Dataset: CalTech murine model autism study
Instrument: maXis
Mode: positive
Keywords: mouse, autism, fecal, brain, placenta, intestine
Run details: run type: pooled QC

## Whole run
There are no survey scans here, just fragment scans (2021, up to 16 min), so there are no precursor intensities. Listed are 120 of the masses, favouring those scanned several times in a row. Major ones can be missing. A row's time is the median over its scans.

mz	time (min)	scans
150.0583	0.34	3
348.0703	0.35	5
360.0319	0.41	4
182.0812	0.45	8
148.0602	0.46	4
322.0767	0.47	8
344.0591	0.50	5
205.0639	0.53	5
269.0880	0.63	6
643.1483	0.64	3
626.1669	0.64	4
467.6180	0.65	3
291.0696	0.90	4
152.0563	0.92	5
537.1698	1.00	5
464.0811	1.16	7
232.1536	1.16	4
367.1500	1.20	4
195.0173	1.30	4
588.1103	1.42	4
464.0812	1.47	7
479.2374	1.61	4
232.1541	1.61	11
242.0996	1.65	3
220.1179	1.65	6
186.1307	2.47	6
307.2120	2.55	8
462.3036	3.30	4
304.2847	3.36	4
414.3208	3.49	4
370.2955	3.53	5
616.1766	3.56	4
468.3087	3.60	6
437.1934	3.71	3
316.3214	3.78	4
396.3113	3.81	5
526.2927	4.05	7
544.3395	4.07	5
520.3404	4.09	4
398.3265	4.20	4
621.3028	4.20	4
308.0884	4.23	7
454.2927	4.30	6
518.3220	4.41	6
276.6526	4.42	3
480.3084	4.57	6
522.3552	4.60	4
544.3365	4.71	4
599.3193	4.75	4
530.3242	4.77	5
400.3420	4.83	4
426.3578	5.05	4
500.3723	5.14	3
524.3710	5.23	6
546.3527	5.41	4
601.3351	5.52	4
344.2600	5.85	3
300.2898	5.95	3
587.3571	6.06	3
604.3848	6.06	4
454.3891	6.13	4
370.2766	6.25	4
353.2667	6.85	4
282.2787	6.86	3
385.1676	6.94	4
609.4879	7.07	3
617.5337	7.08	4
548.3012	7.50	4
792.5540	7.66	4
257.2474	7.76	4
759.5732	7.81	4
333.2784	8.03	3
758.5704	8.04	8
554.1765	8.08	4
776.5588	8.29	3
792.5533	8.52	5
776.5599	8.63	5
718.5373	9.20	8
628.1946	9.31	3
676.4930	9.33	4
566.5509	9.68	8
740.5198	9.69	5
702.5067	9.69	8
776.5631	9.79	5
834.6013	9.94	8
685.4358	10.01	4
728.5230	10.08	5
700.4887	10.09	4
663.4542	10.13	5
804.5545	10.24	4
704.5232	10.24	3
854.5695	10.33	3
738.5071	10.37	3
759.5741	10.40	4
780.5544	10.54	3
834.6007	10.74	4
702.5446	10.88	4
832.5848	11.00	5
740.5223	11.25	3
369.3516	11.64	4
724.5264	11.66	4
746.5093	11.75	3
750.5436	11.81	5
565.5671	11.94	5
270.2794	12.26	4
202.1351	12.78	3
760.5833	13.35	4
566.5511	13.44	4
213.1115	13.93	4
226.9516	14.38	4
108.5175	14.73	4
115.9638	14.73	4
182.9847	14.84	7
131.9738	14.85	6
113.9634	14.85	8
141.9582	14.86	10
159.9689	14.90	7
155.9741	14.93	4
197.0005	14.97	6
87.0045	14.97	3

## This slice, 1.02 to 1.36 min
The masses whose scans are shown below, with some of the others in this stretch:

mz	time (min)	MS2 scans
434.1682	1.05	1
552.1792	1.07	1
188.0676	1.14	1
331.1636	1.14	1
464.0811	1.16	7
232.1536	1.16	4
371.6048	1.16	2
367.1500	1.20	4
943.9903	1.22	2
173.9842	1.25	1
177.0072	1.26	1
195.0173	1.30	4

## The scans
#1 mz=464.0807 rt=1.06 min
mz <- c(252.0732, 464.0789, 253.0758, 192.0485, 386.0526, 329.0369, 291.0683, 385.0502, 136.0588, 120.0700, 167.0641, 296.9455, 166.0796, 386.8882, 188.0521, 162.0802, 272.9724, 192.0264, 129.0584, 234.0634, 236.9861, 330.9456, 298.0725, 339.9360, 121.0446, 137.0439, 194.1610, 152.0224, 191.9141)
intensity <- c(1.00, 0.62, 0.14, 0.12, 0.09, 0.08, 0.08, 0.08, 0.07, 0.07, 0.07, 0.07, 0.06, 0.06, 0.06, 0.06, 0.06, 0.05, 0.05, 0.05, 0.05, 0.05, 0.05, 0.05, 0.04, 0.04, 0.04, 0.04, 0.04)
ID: [M+H]+ of C14H18N5O11P. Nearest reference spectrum 2-[[9-[(2S,3S,4R,5R)-3,4-dihydroxy-5-(phosphonooxymethyl)oxolan-2-yl]purin-6-yl]amino]butanedioic acid, O=C(O)CC(Nc1ncnc2c1ncn2C1OC(COP(=O)(O)O)C(O)C1O)C(=O)O; the fit is partial, so an isomer is as likely. Belongs to Nucleosides, nucleotides, and analogues > Purine nucleotides.
Peak assignments: 464.0789 = C14H19N5O11P+ (precursor); 234.0634 = C7H13N3O4P+

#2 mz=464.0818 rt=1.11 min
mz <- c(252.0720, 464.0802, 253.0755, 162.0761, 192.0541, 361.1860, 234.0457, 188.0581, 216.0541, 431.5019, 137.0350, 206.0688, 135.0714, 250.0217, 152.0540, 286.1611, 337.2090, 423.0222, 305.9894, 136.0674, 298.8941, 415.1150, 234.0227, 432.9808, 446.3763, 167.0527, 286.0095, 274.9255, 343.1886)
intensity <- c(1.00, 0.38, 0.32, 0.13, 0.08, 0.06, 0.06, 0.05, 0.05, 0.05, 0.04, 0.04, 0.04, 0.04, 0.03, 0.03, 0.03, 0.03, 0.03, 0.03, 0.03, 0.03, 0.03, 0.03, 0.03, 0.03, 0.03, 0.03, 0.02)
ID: Tentative: 2-[[9-[(2S,3S,4R,5R)-3,4-dihydroxy-5-(phosphonooxymethyl)oxolan-2-yl]purin-6-yl]amino]butanedioic acid (C14H18N5O11P, [M+H]+), OC(=O)C(CC(=O)O)Nc1ncnc2c1ncn2C1OC(COP(=O)(O)O)C(O)C1O, or a close isomer. Class: Nucleosides, nucleotides, and analogues > Purine nucleotides.
Peak assignments: 464.0802 = C14H19N5O11P+ (precursor); 206.0688 = C6H13N3O3P+; 162.0761 = C6H12NO4+

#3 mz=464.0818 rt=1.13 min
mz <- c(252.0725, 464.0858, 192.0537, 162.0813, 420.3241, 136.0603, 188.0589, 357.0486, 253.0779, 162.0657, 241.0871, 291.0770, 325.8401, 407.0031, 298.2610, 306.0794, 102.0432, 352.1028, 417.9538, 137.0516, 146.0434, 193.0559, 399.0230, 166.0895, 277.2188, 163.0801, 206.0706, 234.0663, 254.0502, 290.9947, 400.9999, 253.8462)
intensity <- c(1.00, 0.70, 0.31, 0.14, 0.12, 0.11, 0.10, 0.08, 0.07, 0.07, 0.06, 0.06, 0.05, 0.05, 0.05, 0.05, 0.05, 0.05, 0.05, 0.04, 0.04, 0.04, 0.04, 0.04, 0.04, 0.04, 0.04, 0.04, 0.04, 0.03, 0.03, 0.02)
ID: [M+H]+ of C14H18N5O11P. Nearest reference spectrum 2-[[9-[(2S,3S,4R,5R)-3,4-dihydroxy-5-(phosphonooxymethyl)oxolan-2-yl]purin-6-yl]amino]butanedioic acid, O=C(O)CC(Nc1ncnc2c1ncn2C1OC(COP(=O)(O)O)C(O)C1O)C(=O)O; the fit is partial, so an isomer is as likely.
Peak assignments: 464.0858 = C14H19N5O11P+ (precursor); 252.0725 = C9H10N5O4+; 234.0663 = C14H8N3O+; 206.0706 = C13H8N3+; 192.0537 = C5H11N3O3P+; 136.0603 = C4H10NO4+

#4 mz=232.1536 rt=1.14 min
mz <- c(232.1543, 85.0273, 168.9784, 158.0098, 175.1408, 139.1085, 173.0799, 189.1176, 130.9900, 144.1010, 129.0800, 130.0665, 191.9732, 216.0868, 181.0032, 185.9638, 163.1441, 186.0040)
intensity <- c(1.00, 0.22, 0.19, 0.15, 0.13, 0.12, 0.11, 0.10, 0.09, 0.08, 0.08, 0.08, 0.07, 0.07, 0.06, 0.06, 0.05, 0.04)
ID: CAR 4:0, C11H21NO4, [M+H]+; acylcarnitine by its class-specific fragments.
Peak assignments: 232.1543 = C11H22NO4+ (precursor); 173.0799 = C8H13O4+; 144.1010 = C7H14NO2+

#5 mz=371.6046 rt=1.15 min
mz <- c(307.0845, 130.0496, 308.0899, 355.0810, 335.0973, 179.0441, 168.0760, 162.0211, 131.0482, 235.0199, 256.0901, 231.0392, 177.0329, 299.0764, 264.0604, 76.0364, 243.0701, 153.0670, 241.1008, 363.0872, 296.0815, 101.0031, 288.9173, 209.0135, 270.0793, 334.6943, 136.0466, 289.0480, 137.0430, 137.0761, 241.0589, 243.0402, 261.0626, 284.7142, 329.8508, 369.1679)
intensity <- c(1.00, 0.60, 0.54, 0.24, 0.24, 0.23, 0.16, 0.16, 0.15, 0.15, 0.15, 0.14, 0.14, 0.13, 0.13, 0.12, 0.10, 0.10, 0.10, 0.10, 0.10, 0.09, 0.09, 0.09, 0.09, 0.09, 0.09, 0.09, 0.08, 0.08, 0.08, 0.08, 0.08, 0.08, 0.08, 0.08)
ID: Low-mass fragments fit 168.0760 C7H10N3O2+, 130.0496 C5H8NO3+.

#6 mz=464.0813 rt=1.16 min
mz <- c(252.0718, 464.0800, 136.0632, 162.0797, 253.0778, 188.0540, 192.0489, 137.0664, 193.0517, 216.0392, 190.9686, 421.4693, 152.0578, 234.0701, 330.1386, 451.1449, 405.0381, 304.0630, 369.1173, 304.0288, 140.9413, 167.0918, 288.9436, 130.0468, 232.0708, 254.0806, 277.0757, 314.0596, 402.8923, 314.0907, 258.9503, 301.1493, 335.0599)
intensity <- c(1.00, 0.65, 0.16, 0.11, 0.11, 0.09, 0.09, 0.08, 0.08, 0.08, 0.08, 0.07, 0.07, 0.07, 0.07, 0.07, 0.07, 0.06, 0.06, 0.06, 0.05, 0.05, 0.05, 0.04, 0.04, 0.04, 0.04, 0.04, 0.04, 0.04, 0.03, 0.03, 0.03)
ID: C14H18N5O11P, seen as [M+H]+; assigned to N(6)-(1,2-dicarboxyethyl)-AMP, O=C(O)CC(Nc1ncnc2c1ncn2C1OC(COP(=O)(O)O)C(O)C1O)C(=O)O.
Candidates for C14H18N5O11P [M+H]+, with the chance of each: N(6)-(1,2-dicarboxyethyl)-AMP, O=C(O)CC(Nc1ncnc2c1ncn2C1OC(COP(=O)(O)O)C(O)C1O)C(=O)O 0.92; something else 0.08
Peak assignments: 464.0800 = C14H19N5O11P+ (precursor); 232.0708 = C11H10N3O3+; 216.0392 = C10H6N3O3+

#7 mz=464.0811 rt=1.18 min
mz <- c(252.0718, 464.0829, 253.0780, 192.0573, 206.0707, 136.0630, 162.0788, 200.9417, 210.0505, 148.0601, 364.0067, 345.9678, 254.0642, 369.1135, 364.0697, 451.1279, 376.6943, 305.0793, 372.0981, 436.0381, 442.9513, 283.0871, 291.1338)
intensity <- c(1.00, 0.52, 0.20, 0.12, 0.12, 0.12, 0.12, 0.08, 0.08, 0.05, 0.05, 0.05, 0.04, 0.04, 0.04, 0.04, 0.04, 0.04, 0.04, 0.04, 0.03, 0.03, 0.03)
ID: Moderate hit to 2-[[9-[(2S,3S,4R,5R)-3,4-dihydroxy-5-(phosphonooxymethyl)oxolan-2-yl]purin-6-yl]amino]butanedioic acid, O=C(O)CC(Nc1ncnc2c1ncn2C1OC(COP(=O)(O)O)C(O)C1O)C(=O)O; C14H18N5O11P as [M+H]+. The formula is firmer than the structure.
Peak assignments: 464.0829 = C14H19N5O11P+ (precursor); 206.0707 = C13H8N3+

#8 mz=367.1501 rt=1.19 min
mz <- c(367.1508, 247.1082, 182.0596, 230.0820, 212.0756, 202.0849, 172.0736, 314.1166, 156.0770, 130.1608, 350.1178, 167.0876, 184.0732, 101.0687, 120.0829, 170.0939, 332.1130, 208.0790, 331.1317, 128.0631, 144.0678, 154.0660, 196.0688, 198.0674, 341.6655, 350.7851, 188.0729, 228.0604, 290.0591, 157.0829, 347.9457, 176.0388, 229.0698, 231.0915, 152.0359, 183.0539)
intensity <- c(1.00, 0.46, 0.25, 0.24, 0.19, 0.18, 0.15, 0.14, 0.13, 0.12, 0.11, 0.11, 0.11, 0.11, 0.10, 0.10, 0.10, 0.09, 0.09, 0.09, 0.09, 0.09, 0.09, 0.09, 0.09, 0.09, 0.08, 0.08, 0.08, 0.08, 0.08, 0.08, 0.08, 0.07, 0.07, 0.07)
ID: Ion formula probably C17H23N2O7+. A better scan would help confirm this.

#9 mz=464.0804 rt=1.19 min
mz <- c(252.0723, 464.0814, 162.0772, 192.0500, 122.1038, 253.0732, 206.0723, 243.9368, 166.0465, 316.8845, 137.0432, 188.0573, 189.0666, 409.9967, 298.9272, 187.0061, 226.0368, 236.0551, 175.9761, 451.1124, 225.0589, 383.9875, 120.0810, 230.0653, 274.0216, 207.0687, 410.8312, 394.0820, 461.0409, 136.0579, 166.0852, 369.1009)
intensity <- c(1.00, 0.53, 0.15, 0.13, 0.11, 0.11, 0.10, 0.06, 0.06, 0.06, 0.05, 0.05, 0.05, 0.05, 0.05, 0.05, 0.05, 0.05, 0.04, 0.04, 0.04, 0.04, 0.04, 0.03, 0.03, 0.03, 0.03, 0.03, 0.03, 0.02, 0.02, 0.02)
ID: Tentative: 2-[[9-[(2S,3S,4R,5R)-3,4-dihydroxy-5-(phosphonooxymethyl)oxolan-2-yl]purin-6-yl]amino]butanedioic acid (C14H18N5O11P, [M+H]+), O=C(O)CC(Nc1ncnc2c1ncn2C1OC(COP(=O)(O)O)C(O)C1O)C(=O)O, or a close isomer. (Nucleosides, nucleotides, and analogues / Purine nucleotides).
Peak assignments: 464.0814 = C14H19N5O11P+ (precursor); 252.0723 = C9H10N5O4+; 192.0500 = C6H10NO6+; 162.0772 = C7H8N5+

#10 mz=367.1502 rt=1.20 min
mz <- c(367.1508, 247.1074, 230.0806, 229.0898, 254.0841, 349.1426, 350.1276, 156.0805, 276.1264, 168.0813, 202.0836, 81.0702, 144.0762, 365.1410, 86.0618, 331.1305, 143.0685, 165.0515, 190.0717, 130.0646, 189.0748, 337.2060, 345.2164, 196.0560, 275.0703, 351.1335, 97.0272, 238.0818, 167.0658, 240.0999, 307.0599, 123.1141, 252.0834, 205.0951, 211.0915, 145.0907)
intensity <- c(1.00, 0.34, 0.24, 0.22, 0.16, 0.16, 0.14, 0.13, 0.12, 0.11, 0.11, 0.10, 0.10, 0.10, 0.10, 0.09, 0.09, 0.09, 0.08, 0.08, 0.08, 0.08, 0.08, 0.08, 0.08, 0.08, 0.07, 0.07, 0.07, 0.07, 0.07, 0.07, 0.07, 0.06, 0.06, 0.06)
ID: [M+H]+ of C17H22N2O7; best candidate, uncertain: Tryptophan 2-C-mannoside, NC(Cc1c(C2OC(CO)C(O)C(O)C2O)[nH]c2ccccc12)C(=O)O.

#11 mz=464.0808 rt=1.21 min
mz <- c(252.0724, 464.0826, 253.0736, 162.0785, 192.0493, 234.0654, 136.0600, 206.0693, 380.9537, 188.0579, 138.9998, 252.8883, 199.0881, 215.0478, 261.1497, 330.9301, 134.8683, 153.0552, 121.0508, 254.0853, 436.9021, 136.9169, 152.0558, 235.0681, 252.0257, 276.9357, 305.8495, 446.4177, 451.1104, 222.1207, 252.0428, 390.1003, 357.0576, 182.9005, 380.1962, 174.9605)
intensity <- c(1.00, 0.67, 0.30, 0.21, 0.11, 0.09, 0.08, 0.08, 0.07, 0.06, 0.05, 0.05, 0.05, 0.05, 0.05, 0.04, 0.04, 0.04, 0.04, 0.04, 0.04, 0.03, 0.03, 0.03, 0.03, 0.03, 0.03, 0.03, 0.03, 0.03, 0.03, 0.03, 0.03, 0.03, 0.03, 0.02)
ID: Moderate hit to 2-[[9-[(2S,3S,4R,5R)-3,4-dihydroxy-5-(phosphonooxymethyl)oxolan-2-yl]purin-6-yl]amino]butanedioic acid, O=C(O)CC(Nc1ncnc2c1ncn2C1OC(COP(=O)(O)O)C(O)C1O)C(=O)O; C14H18N5O11P as [M+H]+. The formula is firmer than the structure.
Peak assignments: 464.0826 = C14H19N5O11P+ (precursor); 252.0724 = C9H10N5O4+; 234.0654 = C14H8N3O+; 206.0693 = C6H13N3O3P+; 192.0493 = C6H10NO6+; 136.0600 = C4H10NO4+

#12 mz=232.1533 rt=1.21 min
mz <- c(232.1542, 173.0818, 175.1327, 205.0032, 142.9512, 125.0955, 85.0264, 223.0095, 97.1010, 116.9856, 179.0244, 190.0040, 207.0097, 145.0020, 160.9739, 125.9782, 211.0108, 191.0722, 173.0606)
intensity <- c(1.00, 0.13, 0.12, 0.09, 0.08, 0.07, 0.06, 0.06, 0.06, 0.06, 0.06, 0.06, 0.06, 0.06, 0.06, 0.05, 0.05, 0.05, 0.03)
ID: Ion formula C11H22NO4+; adduct and structure open. A better scan would help confirm this.

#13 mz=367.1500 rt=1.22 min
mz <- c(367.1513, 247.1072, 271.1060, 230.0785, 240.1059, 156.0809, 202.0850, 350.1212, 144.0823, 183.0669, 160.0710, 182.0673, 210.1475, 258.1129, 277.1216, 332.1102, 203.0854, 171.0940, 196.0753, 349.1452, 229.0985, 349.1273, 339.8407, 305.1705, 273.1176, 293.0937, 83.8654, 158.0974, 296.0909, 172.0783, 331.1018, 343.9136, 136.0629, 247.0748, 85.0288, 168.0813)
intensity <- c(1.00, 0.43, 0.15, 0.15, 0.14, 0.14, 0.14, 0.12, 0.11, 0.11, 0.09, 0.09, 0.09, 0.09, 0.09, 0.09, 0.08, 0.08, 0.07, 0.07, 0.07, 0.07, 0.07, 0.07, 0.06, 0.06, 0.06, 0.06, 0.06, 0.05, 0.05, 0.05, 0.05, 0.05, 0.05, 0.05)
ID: [M+H]+ of C17H22N2O7; best candidate, uncertain: Tryptophan 2-C-mannoside, NC(Cc1c(C2OC(CO)C(O)C(O)C2O)[nH]c2ccccc12)C(=O)O.
Candidates for C17H22N2O7 [M+H]+, with the chance of each: Tryptophan 2-C-mannoside, NC(Cc1c(C2OC(CO)C(O)C(O)C2O)[nH]c2ccccc12)C(=O)O 0.51; O=C(O)C1Cc2c([nH]c3ccccc23)C(C(O)C(O)C(O)C(O)CO)N1 0.07; something else 0.42
Peak assignments: 367.1513 = C17H23N2O7+ (precursor); 350.1212 = C17H20NO7+; 296.0909 = C17H14NO4+; 258.1129 = C15H16NO3+; 247.1072 = C13H15N2O3+; 230.0785 = C10H14O6+•; 203.0854 = C16H11+; 202.0850 = C12H12NO2+; 196.0753 = C13H10NO+; 183.0669 = C12H9NO+•; 182.0673 = C8H10N2O3+•; 168.0813 = C12H10N+; 156.0809 = C11H10N+; 136.0629 = C7H8N2O+•; 85.0288 = C4H5O2+

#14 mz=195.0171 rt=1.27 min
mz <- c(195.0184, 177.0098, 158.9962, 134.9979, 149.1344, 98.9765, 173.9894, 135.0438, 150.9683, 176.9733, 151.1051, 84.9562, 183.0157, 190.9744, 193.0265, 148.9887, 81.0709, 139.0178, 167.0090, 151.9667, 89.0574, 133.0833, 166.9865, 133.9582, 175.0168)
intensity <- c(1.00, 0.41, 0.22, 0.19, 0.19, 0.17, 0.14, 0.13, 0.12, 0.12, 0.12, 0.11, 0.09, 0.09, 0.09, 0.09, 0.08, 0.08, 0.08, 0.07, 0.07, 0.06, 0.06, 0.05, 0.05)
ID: Mass differences fit C2H4 to 166.9865, 2 H2O to 158.9962.

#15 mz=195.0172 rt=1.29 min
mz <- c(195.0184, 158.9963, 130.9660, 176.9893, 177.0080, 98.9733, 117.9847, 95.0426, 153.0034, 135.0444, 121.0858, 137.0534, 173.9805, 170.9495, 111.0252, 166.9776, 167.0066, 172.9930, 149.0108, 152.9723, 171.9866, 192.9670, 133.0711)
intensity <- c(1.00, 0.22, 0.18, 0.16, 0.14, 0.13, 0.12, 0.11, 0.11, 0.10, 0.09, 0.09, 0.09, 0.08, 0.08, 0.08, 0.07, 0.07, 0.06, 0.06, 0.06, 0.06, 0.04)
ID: Mass differences fit 2 H2O to 158.9963, CH2O2 to 149.0108.

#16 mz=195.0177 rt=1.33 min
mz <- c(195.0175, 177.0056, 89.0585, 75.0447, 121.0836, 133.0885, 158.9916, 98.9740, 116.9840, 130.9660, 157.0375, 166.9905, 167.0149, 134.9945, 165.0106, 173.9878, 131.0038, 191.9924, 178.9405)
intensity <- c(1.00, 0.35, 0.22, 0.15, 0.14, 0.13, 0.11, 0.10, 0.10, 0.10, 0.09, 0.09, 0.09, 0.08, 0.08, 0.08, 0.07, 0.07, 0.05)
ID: Ion formula probably C11H3N2O2+. May be an in-source fragment.

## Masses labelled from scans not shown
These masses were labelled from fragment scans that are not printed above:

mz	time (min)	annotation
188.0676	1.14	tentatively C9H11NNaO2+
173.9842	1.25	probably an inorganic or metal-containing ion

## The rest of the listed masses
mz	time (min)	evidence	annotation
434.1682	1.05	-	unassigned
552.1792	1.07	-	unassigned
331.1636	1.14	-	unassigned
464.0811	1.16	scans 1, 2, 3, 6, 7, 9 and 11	N(6)-(1,2-dicarboxyethyl)-AMP, C14H18N5O11P [M+H]+
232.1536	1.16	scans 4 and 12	CAR 4:0, C11H21NO4 [M+H]+
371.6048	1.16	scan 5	unassigned
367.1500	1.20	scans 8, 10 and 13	tentatively Tryptophan 2-C-mannoside, C17H22N2O7 [M+H]+
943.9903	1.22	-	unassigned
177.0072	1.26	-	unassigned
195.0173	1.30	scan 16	tentatively C11H3N2O2+